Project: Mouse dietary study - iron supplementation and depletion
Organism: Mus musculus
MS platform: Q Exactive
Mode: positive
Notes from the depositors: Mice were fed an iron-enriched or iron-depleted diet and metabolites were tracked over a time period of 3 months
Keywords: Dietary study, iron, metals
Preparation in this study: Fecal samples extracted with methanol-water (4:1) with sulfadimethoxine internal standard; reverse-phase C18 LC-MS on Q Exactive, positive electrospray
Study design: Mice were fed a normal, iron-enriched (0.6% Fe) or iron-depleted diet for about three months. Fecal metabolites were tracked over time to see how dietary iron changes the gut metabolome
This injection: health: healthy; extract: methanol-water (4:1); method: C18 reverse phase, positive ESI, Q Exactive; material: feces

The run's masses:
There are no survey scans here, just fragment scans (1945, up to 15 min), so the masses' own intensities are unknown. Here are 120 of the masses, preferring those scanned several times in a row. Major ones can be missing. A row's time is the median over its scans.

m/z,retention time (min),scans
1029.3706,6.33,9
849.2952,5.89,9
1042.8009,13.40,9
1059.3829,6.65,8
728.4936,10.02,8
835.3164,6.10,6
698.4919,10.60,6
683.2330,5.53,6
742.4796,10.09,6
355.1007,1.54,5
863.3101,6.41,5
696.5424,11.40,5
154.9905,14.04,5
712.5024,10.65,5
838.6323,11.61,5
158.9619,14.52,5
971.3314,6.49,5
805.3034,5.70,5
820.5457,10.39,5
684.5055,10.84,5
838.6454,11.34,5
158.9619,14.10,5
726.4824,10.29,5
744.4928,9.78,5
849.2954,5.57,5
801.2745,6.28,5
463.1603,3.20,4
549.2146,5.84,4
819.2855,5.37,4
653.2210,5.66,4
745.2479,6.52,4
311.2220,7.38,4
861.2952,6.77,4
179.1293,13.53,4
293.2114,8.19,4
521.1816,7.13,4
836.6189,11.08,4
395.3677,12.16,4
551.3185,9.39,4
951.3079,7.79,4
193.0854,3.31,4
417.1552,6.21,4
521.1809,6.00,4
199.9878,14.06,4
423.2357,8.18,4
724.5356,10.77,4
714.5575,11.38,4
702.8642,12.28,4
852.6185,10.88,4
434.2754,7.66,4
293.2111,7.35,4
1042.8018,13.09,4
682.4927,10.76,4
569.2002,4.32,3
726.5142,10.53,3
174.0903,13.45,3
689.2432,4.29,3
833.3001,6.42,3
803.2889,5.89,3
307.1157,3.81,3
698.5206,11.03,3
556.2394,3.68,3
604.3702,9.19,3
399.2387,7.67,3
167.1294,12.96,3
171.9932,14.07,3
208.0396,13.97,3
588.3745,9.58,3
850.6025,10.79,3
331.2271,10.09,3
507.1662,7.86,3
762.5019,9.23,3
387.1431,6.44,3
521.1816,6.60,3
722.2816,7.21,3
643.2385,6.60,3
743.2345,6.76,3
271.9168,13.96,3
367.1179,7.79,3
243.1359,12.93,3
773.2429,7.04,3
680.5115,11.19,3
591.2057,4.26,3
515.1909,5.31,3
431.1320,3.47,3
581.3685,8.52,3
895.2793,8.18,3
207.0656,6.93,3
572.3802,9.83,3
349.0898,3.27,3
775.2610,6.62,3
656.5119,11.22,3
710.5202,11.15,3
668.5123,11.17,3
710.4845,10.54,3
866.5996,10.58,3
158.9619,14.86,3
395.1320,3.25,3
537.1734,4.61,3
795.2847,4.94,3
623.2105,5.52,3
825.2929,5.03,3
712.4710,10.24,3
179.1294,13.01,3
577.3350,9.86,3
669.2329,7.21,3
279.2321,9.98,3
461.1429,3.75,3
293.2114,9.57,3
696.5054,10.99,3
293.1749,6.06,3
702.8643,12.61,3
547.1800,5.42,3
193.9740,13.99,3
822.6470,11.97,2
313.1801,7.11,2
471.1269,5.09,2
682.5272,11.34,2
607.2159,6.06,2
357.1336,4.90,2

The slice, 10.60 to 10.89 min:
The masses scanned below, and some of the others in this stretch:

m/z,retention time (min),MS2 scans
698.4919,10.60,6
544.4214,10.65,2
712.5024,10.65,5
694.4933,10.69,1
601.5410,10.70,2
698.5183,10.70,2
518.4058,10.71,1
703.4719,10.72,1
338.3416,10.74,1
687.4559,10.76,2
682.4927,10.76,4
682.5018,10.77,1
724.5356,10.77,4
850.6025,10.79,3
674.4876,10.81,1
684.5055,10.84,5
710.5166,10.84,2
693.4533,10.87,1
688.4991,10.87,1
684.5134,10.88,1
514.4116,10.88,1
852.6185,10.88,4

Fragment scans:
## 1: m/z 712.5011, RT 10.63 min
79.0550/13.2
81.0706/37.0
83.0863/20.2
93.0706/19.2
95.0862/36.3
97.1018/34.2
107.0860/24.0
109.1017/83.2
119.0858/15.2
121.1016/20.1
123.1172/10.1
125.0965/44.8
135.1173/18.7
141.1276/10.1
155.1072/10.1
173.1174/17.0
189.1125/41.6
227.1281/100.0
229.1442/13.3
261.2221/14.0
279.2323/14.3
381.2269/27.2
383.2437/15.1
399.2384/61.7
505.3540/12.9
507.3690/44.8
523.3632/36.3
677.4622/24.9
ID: Ion formula probably C39H70NO10+.

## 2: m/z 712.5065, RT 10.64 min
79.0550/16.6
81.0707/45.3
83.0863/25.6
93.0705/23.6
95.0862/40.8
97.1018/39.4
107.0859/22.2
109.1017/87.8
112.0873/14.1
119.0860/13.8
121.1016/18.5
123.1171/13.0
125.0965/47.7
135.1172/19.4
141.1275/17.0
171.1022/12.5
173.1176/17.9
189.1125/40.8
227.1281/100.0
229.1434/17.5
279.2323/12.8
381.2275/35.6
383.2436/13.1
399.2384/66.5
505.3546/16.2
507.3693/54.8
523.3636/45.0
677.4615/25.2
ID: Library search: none. No formula scored well. Low-mass fragments fit 125.0965 C8H13O+, 109.1017 C8H13+, 97.1018 C7H13+, 95.0862 C7H11+, 81.0707 C6H9+.

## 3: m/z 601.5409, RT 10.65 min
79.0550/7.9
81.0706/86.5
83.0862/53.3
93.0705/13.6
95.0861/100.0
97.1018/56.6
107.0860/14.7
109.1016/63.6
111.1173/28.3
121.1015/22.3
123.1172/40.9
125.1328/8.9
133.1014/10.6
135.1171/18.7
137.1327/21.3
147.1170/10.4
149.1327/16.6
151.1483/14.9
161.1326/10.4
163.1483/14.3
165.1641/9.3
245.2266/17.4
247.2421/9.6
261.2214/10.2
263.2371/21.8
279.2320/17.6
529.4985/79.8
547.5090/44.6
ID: Likely formula C36H72O6 ([M+H]+, ion C36H73O6+).

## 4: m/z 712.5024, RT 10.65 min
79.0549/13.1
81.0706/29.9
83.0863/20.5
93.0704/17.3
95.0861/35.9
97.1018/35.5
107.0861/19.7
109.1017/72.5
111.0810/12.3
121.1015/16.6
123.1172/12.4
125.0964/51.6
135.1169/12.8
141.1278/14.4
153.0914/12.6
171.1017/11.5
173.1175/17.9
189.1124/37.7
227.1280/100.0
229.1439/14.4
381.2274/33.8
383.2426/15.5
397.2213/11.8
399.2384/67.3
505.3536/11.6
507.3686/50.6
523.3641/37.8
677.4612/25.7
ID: Ion formula probably C39H70NO10+.

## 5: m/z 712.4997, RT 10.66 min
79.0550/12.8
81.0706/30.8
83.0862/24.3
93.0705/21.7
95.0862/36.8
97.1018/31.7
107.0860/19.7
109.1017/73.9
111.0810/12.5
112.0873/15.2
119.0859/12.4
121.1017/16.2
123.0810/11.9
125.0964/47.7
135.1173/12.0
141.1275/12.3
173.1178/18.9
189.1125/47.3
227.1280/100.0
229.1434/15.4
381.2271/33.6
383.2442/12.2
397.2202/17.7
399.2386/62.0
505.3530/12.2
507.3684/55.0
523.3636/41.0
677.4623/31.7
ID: Ion formula probably C39H70NO10+.

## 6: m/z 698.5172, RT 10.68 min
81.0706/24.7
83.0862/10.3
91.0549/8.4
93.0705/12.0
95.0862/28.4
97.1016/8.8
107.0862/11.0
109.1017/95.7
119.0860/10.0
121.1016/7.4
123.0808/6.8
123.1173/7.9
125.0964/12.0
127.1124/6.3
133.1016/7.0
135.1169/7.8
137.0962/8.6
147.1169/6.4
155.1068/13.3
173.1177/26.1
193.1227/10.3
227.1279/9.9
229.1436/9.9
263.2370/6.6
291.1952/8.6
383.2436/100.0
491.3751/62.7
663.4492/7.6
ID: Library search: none. No formula scored well. Low-mass fragments fit 173.1177 C9H17O3+, 155.1068 C9H15O2+, 109.1017 C8H13+, 95.0862 C7H11+, 81.0706 C6H9+.

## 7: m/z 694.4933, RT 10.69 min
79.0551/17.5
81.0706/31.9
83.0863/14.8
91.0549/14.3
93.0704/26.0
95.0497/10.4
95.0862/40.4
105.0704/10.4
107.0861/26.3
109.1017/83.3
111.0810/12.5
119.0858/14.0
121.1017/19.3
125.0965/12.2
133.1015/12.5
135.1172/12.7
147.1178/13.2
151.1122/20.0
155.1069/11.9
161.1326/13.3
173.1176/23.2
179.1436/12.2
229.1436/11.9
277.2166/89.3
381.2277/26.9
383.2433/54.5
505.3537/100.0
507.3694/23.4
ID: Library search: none. Ranked ion formulas (unconfirmed): C36H74NO7P2+ 0.25. Low-mass fragments fit 109.1017 C8H13+, 107.0861 C8H11+, 95.0862 C7H11+, 93.0704 C7H9+, 81.0706 C6H9+.

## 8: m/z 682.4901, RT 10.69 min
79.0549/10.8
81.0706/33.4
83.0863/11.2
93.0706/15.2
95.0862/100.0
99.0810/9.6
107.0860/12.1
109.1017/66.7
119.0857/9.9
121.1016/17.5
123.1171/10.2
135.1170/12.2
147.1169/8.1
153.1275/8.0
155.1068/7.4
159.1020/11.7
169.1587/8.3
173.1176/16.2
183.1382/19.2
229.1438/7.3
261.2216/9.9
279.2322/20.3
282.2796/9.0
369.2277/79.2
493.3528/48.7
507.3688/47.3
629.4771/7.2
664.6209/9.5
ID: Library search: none. Ranked ion formulas (unconfirmed): C38H68NO9+ 0.82. The first would be C38H67NO9 as [M+H]+. Low-mass fragments fit 173.1176 C9H17O3+, 121.1016 C9H13+, 109.1017 C8H13+, 95.0862 C7H11+, 81.0706 C6H9+.

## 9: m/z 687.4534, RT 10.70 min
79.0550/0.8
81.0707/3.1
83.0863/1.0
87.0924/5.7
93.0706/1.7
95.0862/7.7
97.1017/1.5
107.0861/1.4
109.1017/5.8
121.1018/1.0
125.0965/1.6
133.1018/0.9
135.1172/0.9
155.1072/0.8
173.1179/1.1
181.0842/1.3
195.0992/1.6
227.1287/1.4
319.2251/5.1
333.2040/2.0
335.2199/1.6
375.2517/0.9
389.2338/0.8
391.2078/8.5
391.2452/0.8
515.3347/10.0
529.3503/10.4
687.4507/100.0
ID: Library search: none. No formula scored well. Low-mass fragments fit 125.0965 C8H13O+, 109.1017 C8H13+, 95.0862 C7H11+, 93.0706 C7H9+, 87.0924 C4H11N2+.

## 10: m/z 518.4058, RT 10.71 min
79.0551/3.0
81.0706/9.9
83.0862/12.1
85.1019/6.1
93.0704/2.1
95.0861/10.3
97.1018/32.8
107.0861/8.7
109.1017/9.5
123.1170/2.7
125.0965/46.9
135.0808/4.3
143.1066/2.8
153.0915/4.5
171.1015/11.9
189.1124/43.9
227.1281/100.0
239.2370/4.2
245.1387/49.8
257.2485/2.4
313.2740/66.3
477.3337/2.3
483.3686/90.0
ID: Ion formula probably C28H56NO7+.

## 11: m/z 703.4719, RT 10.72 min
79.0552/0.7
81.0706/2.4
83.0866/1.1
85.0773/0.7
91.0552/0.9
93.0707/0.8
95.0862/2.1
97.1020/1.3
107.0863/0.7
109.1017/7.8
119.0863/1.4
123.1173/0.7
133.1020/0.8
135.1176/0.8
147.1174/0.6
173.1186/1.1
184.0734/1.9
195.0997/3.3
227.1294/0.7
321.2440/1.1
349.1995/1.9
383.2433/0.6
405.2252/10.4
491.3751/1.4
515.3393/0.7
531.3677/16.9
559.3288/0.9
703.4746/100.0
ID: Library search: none. No formula scored well. Low-mass fragments fit 119.0863 C9H11+, 109.1017 C8H13+, 97.1020 C7H13+, 95.0862 C7H11+, 81.0706 C6H9+.

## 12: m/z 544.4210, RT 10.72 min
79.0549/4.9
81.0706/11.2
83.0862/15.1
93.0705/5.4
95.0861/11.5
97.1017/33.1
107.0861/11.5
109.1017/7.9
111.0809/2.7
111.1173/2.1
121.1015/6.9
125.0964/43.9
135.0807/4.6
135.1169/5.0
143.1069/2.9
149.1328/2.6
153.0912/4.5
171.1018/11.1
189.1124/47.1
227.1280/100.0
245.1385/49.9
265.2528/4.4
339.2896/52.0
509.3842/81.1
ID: Ion formula probably C30H58NO7+.

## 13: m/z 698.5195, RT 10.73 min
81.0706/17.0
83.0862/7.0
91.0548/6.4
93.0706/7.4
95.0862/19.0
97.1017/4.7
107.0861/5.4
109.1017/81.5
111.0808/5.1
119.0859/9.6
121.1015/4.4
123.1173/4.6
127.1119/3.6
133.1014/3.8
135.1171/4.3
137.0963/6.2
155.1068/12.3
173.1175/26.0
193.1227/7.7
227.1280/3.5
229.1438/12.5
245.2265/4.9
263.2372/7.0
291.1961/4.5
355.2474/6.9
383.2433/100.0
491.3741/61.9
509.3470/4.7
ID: Ion formula probably C39H72NO9+.

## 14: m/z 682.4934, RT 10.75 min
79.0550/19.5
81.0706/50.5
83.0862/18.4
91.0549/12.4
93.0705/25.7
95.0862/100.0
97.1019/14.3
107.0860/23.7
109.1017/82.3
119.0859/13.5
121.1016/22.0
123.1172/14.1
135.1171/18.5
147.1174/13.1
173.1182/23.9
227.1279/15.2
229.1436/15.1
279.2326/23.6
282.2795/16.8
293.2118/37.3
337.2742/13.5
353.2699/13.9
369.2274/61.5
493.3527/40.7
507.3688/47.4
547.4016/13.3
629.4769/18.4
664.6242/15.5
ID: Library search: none. Ranked ion formulas (unconfirmed): C35H74NO7P2+ 0.12. Low-mass fragments fit 173.1182 C9H17O3+, 109.1017 C8H13+, 95.0862 C7H11+, 93.0705 C7H9+, 81.0706 C6H9+.

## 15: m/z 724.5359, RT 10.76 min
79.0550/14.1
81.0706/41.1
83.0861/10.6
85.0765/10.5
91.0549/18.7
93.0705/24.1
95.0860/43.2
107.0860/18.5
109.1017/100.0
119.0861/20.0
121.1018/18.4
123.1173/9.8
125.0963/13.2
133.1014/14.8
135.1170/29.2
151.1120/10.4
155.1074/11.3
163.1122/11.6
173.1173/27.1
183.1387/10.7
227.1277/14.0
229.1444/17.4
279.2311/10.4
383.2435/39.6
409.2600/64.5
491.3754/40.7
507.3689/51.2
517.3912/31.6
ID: Ion formula probably C41H74NO9+.

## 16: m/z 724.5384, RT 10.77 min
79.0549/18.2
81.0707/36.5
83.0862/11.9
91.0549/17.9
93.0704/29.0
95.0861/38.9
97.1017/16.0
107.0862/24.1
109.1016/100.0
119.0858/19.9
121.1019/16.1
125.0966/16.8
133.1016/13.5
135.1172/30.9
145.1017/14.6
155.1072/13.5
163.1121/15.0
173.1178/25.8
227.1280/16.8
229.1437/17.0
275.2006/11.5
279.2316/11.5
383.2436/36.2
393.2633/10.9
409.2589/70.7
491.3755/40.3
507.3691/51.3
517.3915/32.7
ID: Ion formula probably C41H74NO9+.

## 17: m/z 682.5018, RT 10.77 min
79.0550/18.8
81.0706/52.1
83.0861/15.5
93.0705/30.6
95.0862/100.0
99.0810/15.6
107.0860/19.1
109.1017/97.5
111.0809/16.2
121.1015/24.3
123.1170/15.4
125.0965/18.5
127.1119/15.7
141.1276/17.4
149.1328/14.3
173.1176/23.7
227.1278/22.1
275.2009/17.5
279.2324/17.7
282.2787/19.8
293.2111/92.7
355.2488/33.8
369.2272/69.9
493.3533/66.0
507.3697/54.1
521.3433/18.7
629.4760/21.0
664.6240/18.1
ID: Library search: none. No formula scored well. Low-mass fragments fit 121.1015 C9H13+, 109.1017 C8H13+, 95.0862 C7H11+, 93.0705 C7H9+, 81.0706 C6H9+.

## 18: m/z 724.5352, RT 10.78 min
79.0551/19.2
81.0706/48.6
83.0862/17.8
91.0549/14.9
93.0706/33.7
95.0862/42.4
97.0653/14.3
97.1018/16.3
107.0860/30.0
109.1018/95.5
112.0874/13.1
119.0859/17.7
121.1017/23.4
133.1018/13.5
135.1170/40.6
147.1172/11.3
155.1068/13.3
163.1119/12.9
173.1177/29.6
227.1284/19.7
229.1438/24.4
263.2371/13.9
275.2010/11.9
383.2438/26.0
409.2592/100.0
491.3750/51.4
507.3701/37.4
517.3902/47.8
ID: Ion formula probably C41H74NO9+.

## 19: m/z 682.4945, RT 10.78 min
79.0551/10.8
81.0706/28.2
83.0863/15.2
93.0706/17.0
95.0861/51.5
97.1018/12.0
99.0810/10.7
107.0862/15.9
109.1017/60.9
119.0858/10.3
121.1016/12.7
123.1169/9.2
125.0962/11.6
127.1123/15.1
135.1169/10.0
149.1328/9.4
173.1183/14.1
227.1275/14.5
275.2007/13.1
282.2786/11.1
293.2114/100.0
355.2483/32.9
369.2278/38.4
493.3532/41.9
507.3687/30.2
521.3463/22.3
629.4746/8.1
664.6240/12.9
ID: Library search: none. No formula scored well. Low-mass fragments fit 109.1017 C8H13+, 107.0862 C8H11+, 95.0861 C7H11+, 93.0706 C7H9+, 81.0706 C6H9+.

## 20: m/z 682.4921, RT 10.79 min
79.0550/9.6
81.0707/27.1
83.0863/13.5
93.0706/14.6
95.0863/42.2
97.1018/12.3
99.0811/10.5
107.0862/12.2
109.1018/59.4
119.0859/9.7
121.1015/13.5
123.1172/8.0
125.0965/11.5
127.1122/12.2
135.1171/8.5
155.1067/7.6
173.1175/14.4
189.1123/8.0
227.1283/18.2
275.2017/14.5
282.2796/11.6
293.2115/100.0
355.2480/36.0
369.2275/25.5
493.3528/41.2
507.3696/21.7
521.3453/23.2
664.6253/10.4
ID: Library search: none. No formula scored well. Low-mass fragments fit 173.1175 C9H17O3+, 109.1018 C8H13+, 95.0863 C7H11+, 93.0706 C7H9+, 81.0707 C6H9+.

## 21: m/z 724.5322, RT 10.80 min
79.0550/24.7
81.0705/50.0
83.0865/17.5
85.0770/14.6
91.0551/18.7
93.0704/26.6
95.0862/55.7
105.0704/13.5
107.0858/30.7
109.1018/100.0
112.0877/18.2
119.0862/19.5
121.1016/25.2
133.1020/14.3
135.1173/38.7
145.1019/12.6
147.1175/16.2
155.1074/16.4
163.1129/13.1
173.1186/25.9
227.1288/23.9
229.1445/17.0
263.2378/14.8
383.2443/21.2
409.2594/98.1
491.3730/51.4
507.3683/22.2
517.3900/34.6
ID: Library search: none. No formula scored well. Low-mass fragments fit 135.1173 C10H15+, 109.1018 C8H13+, 107.0858 C8H11+, 95.0862 C7H11+, 81.0705 C6H9+.

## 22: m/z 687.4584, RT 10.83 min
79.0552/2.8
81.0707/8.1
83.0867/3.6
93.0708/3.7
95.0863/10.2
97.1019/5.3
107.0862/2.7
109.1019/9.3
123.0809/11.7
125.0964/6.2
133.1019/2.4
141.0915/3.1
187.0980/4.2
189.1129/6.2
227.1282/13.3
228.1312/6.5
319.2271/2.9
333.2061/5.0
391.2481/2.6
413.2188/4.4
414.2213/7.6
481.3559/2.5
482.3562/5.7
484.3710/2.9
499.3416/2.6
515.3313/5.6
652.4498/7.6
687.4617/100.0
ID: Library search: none. No formula scored well. Low-mass fragments fit 125.0964 C8H13O+, 123.0809 C8H11O+, 109.1019 C8H13+, 95.0863 C7H11+, 81.0707 C6H9+.

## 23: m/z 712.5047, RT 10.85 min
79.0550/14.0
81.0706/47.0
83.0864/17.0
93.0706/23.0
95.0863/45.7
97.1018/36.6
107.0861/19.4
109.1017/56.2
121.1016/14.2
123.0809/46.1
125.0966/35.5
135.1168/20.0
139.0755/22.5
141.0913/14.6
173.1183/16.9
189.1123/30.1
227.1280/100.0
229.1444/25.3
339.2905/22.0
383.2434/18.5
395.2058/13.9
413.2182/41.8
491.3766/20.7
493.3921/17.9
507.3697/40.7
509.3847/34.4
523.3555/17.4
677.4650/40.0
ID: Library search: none. Ranked ion formulas (unconfirmed): C36H76NO8P2+ 0.22. Low-mass fragments fit 123.0809 C8H11O+, 109.1017 C8H13+, 97.1018 C7H13+, 95.0863 C7H11+, 81.0706 C6H9+.

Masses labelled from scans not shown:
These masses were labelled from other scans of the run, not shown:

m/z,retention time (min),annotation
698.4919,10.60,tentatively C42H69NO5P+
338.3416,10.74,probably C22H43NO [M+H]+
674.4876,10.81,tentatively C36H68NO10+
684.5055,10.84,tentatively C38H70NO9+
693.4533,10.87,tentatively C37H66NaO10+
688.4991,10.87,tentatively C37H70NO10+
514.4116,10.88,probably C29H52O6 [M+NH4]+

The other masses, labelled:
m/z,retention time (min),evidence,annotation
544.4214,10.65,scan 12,tentatively C30H58NO7+
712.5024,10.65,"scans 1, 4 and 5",tentatively C39H70NO10+
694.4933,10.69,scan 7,unlabelled
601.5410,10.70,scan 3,probably C36H72O6 [M+H]+
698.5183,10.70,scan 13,tentatively C39H72NO9+
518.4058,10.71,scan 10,tentatively C28H56NO7+
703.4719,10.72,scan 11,unlabelled
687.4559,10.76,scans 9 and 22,unlabelled
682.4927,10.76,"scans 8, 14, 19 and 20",unlabelled
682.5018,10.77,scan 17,unlabelled
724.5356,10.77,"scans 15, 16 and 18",tentatively C41H74NO9+
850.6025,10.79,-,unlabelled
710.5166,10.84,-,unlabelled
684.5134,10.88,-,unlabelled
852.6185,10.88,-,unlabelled